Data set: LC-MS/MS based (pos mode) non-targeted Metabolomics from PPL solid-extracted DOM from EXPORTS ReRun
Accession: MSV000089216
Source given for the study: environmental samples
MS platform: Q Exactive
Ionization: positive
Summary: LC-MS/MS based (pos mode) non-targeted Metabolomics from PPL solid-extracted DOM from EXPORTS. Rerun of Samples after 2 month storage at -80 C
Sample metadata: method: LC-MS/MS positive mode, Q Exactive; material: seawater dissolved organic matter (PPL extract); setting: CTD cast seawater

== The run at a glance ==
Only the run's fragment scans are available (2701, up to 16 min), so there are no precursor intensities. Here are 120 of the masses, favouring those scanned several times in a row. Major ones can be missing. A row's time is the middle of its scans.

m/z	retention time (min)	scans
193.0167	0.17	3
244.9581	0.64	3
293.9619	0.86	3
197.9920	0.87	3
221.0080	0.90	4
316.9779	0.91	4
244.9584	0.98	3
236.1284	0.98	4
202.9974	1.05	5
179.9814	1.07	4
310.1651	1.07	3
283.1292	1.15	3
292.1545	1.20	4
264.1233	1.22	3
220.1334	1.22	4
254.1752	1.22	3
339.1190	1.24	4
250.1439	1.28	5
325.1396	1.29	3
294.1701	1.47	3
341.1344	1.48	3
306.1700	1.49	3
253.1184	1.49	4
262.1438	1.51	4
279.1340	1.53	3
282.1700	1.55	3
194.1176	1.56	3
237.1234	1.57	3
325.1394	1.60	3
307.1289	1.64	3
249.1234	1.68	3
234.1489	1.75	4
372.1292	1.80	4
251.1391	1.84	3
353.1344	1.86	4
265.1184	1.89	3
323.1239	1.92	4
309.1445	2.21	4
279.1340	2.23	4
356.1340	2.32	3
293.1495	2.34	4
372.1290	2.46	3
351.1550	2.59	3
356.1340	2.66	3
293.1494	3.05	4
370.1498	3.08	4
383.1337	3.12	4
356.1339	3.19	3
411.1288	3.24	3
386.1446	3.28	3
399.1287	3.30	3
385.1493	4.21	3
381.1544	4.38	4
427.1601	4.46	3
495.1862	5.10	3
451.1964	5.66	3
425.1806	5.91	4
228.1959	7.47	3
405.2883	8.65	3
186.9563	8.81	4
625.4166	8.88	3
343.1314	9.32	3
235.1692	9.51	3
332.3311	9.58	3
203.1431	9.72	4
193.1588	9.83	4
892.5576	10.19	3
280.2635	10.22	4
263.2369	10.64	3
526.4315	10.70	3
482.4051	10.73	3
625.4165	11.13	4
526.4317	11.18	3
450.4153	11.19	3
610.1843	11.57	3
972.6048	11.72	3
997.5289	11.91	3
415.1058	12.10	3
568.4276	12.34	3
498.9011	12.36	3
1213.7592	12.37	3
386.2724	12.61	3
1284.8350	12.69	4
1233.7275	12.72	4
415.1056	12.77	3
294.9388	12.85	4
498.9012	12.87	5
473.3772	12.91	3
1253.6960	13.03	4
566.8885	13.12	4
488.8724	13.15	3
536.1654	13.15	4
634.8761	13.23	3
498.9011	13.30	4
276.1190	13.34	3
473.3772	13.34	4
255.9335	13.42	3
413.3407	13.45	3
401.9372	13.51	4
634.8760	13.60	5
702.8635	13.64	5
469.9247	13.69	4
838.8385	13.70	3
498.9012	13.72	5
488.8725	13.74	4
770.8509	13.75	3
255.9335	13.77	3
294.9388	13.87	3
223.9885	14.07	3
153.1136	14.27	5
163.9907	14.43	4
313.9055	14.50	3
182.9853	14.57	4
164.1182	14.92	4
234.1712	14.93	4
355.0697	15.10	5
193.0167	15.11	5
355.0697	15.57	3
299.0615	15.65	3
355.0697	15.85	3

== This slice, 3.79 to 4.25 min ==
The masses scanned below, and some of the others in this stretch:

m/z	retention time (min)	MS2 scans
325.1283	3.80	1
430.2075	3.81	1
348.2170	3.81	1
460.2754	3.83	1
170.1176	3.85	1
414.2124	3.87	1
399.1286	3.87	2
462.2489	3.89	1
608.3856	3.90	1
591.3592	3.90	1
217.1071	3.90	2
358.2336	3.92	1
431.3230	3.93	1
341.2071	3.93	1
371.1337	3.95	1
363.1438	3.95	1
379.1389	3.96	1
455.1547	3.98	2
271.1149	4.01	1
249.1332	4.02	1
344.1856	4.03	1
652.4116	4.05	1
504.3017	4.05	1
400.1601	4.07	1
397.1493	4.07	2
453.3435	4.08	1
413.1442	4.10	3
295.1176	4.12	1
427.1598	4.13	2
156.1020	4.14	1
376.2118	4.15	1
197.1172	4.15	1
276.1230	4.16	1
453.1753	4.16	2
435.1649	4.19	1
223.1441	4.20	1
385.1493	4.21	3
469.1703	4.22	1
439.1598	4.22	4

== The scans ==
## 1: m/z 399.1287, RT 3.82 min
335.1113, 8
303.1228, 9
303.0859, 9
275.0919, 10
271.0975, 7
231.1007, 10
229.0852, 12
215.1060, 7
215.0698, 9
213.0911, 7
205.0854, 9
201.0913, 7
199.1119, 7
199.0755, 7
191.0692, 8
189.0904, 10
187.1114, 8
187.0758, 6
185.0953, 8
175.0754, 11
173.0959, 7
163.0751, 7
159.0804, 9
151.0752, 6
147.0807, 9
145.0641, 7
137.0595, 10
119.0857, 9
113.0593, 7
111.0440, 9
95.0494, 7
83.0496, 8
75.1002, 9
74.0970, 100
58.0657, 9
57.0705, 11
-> Ion formula probably C18H23O10+. This scan alone may not settle the call. Much of the strong signal is not assigned to this ion.

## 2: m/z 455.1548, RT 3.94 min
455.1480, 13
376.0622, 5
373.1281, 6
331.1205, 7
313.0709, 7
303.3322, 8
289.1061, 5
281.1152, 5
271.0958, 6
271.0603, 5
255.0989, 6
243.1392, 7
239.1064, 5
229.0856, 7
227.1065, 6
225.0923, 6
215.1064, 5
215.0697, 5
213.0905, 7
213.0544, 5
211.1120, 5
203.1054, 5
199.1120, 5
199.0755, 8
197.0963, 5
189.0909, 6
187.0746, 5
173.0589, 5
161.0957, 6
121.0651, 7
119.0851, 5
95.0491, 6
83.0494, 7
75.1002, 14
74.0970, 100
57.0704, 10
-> By mass alone: 121.0651 C8H9O+, 95.0491 C6H7O+, 83.0494 C5H7O+, 74.0970 C4H12N+, 57.0704 C4H9+. Formula: undetermined. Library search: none.

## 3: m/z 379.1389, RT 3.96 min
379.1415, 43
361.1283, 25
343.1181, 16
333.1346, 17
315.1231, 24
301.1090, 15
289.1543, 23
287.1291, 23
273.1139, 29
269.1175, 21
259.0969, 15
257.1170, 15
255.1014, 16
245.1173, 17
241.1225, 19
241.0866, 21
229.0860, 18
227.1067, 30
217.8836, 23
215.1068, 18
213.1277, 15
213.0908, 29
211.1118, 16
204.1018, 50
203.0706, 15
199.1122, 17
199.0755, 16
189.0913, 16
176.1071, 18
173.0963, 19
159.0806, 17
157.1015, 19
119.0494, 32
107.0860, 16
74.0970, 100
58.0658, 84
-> Losses from the precursor: H2O to 361.1283, CH2O2 to 333.1346, CH2O2 + H2O to 315.1231, C6H12O6 to 199.0755. Fragments: 227.1067 C15H15O2+, 119.0494 C8H7O+. Likely formula C19H22O8 ([M+H]+, ion C19H23O8+).

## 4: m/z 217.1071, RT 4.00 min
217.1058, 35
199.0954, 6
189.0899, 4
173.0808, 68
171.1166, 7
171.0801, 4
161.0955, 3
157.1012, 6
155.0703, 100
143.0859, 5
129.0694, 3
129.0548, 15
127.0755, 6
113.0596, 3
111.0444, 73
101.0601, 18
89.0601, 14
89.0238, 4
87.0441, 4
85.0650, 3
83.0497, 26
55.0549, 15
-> Losses from the precursor: C6H10O5 to 55.0549. [M+H]+ of C10H16O5; best candidate, uncertain: Lactone G (AA-DEG), O=C1CCCCC(=O)OCCOCCO1.
Candidates for C10H16O5 [M+H]+, with the chance of each:
  Lactone G (AA-DEG), O=C1CCCCC(=O)OCCOCCO1: 0.51
  other: 0.49

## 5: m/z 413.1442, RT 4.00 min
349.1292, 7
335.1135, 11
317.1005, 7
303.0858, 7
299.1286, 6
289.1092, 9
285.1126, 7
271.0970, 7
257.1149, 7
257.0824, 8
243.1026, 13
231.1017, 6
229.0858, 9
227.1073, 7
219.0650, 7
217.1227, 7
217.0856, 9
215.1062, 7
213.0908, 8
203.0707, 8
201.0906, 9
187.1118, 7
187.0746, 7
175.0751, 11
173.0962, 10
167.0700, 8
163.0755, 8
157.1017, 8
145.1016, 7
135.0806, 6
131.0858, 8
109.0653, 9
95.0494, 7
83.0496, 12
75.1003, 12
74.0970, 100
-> Fragment formulas: 243.1026 C15H15O3+, 83.0496 C5H7O+. Likely formula C19H24O10 ([M+H]+, ion C19H25O10+). Much of the strong signal is not assigned to this ion.

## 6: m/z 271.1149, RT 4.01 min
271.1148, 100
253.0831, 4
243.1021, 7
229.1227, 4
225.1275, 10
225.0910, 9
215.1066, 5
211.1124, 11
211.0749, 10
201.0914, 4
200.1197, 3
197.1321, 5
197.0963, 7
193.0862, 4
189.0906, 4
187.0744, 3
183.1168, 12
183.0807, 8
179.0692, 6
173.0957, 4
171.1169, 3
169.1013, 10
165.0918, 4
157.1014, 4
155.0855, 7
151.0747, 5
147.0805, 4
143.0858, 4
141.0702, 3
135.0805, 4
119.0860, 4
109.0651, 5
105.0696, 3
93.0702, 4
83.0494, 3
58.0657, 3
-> Composition C11H20NaO6+; not identified further. This ion alone may not settle the call.

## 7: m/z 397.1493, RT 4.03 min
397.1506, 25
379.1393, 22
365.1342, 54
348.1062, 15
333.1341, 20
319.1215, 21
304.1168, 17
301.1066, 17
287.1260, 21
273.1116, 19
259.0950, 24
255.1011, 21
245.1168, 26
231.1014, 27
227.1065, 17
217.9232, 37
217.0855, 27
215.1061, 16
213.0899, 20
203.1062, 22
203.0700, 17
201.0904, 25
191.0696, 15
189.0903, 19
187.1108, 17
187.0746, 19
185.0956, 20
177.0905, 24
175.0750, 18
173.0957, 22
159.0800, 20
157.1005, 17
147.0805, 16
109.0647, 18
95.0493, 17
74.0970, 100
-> Losses from the precursor: H2O to 379.1393, CH2O2 + H2O to 333.1341, C6H12O6 to 217.0855. Composition C19H25O9+; not identified further. This scan alone may not settle the call.

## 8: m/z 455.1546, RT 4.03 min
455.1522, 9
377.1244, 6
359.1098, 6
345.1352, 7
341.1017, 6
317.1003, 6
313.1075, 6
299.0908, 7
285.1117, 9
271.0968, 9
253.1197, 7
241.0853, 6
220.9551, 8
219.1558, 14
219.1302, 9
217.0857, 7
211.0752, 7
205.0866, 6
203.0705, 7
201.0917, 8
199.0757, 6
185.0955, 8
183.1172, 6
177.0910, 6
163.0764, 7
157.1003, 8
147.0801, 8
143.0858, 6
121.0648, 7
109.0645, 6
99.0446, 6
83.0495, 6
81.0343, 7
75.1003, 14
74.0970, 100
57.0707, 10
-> By mass alone: 143.0858 C11H11+, 121.0648 C8H9O+, 99.0446 C5H7O2+, 83.0495 C5H7O+, 74.0970 C4H12N+. Formula: undetermined. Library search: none.

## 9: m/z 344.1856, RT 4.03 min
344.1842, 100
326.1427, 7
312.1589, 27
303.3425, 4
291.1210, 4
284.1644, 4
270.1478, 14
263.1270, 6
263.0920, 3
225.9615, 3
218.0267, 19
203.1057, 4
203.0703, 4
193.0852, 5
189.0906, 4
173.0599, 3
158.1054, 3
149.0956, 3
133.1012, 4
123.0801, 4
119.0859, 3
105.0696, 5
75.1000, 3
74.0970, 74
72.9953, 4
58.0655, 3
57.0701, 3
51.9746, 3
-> By mass alone: 133.1012 C10H13+, 74.0970 C4H12N+. Formula: undetermined. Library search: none.

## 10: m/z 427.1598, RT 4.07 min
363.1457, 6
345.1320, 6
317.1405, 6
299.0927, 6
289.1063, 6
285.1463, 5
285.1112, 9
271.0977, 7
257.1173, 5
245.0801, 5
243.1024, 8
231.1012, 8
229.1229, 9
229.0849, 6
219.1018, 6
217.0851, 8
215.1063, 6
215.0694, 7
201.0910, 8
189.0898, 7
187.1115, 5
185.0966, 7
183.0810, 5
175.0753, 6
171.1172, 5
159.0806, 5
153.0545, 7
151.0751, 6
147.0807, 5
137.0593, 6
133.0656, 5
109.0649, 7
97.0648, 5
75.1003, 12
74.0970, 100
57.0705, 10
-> Ion formula probably C20H27O10+. This ion alone may not settle the call. Much of the strong signal is not assigned to this ion.

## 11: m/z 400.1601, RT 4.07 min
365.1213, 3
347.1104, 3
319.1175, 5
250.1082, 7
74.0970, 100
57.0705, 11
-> Fragment formulas: 250.1082 C13H16NO4+, 74.0970 C4H12N+, 57.0705 C4H9+. Ion formula probably C18H26NO9+.

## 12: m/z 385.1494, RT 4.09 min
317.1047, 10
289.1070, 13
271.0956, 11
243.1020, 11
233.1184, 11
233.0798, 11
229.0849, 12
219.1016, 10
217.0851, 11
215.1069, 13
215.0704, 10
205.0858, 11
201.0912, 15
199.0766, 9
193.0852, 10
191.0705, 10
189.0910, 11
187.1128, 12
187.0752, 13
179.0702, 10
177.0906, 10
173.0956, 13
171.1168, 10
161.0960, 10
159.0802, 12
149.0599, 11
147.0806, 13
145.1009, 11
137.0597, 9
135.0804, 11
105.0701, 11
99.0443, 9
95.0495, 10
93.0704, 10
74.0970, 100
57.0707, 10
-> Losses from the precursor: C6H12O6 to 205.0858. Fragments: 215.1069 C14H15O2+, 201.0912 C13H13O2+, 187.0752 C12H11O2+. Ion formula probably C18H25O9+.

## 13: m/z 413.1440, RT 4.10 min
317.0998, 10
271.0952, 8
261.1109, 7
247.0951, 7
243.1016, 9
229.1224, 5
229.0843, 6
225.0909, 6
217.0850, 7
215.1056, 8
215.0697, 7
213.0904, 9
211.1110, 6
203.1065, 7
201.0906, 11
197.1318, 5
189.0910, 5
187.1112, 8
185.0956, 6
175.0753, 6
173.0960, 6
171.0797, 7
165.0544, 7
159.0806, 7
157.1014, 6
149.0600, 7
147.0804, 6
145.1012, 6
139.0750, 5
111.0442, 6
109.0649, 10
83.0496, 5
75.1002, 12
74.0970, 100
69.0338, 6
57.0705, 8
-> Composition C19H25O10+; not identified further. This scan alone may not settle the call. Much of the strong signal is not assigned to this ion.

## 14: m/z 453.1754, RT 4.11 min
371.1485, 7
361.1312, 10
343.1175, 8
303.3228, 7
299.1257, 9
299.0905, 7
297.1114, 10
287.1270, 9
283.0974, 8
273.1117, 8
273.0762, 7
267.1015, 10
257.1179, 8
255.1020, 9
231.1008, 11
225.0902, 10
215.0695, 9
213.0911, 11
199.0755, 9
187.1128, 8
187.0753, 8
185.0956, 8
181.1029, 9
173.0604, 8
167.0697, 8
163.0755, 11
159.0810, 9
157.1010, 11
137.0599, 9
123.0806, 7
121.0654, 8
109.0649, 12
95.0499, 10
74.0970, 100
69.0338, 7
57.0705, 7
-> By mass alone: 121.0654 C8H9O+, 109.0649 C7H9O+, 95.0499 C6H7O+, 74.0970 C4H12N+, 57.0705 C4H9+. Formula: undetermined. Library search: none.

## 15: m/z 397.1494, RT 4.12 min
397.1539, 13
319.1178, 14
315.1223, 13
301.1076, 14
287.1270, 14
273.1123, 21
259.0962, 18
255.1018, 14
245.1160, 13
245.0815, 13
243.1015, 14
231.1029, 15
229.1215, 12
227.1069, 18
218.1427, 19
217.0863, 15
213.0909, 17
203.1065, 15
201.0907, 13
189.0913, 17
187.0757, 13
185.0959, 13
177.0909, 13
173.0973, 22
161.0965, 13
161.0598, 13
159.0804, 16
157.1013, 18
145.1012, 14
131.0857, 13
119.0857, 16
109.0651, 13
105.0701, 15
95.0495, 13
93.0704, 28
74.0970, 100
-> Losses from the precursor: C6H12O6 to 217.0863. Peaks explained: 273.1123 C16H17O4+, 173.0973 C12H13O+, 93.0704 C7H9+. Likely formula C19H24O9 ([M+H]+, ion C19H25O9+).

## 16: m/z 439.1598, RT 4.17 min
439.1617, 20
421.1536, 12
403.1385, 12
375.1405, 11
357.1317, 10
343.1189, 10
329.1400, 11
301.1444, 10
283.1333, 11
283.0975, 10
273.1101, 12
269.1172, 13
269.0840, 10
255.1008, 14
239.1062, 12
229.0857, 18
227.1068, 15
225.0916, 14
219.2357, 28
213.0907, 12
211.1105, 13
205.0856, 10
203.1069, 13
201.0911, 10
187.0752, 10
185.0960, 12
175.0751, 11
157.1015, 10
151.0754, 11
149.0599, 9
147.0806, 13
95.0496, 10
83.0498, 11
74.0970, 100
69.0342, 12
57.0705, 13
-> Peaks explained: 229.0857 C14H13O3+, 227.1068 C15H15O2+, 225.0916 C15H13O2+, 147.0806 C10H11O+. Ion formula probably C21H27O10+.

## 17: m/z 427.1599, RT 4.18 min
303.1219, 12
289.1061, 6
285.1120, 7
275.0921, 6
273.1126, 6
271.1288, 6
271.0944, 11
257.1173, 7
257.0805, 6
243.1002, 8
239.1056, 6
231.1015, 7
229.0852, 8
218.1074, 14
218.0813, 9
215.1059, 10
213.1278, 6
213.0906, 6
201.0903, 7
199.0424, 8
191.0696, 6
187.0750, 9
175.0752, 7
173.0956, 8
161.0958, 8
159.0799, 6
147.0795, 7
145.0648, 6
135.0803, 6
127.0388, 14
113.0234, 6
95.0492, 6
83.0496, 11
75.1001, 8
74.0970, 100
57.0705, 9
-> Composition C20H27O10+; not identified further. This ion alone may not settle the call. Much of the strong signal is not assigned to this ion.

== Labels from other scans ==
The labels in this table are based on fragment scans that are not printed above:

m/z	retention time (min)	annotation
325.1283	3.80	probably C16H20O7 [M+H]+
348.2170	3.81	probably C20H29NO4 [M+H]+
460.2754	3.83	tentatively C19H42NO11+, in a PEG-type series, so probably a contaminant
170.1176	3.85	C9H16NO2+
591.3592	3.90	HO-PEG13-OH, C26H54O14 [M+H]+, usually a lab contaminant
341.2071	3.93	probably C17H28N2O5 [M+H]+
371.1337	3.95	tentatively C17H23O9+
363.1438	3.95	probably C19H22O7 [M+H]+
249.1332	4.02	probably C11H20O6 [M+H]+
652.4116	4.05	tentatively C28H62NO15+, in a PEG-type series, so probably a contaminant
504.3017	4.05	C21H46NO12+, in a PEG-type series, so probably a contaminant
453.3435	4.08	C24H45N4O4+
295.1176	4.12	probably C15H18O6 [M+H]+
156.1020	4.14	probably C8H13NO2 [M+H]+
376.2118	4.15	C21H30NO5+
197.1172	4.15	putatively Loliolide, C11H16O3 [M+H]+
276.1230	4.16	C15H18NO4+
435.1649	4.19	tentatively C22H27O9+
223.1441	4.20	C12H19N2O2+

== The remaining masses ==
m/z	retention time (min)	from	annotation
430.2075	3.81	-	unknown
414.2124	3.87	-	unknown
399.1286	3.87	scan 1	tentatively C18H23O10+ (the spectrum may be mixed)
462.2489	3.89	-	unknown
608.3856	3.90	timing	probably [M+NH4]+ of the molecule that gives 591.3592 (HO-PEG13-OH), usually a lab contaminant
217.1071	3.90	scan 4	tentatively Lactone G (AA-DEG), C10H16O5 [M+H]+, usually a lab contaminant
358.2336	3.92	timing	probably [M+NH4]+ of the molecule that gives 341.2071 (C17H28N2O5)
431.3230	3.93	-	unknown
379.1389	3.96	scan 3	probably C19H22O8 [M+H]+
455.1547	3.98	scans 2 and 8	unknown
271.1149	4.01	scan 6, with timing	probably [M+Na]+ of the molecule that gives 249.1332 (C11H20O6)
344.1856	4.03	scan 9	unknown
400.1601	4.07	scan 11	tentatively C18H26NO9+
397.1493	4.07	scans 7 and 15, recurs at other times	probably C19H24O9 [M+H]+ (perhaps background, or a peak's tail)
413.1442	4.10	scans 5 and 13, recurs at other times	probably C19H24O10 [M+H]+ (the spectrum may be mixed) (perhaps background, or a peak's tail)
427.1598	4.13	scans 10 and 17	tentatively C20H27O10+ (the spectrum may be mixed)
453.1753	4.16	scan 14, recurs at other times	unknown (perhaps background, or a peak's tail)
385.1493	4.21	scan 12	tentatively C18H25O9+
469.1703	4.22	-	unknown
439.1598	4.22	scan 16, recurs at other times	tentatively C21H27O10+ (perhaps background, or a peak's tail)

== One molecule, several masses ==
- At 3.90 min, 2 masses probably come from one molecule, HO-PEG13-OH (C26H54O14), usually a lab contaminant: 591.3592 [M+H]+ and 608.3856 [M+NH4]+.
- At 3.93 min, 2 masses probably come from one molecule, C17H28N2O5: 341.2071 [M+H]+ and 358.2336 [M+NH4]+.
- At 4.02 min, 2 masses probably come from one molecule, C11H20O6: 249.1332 [M+H]+ and 271.1149 [M+Na]+.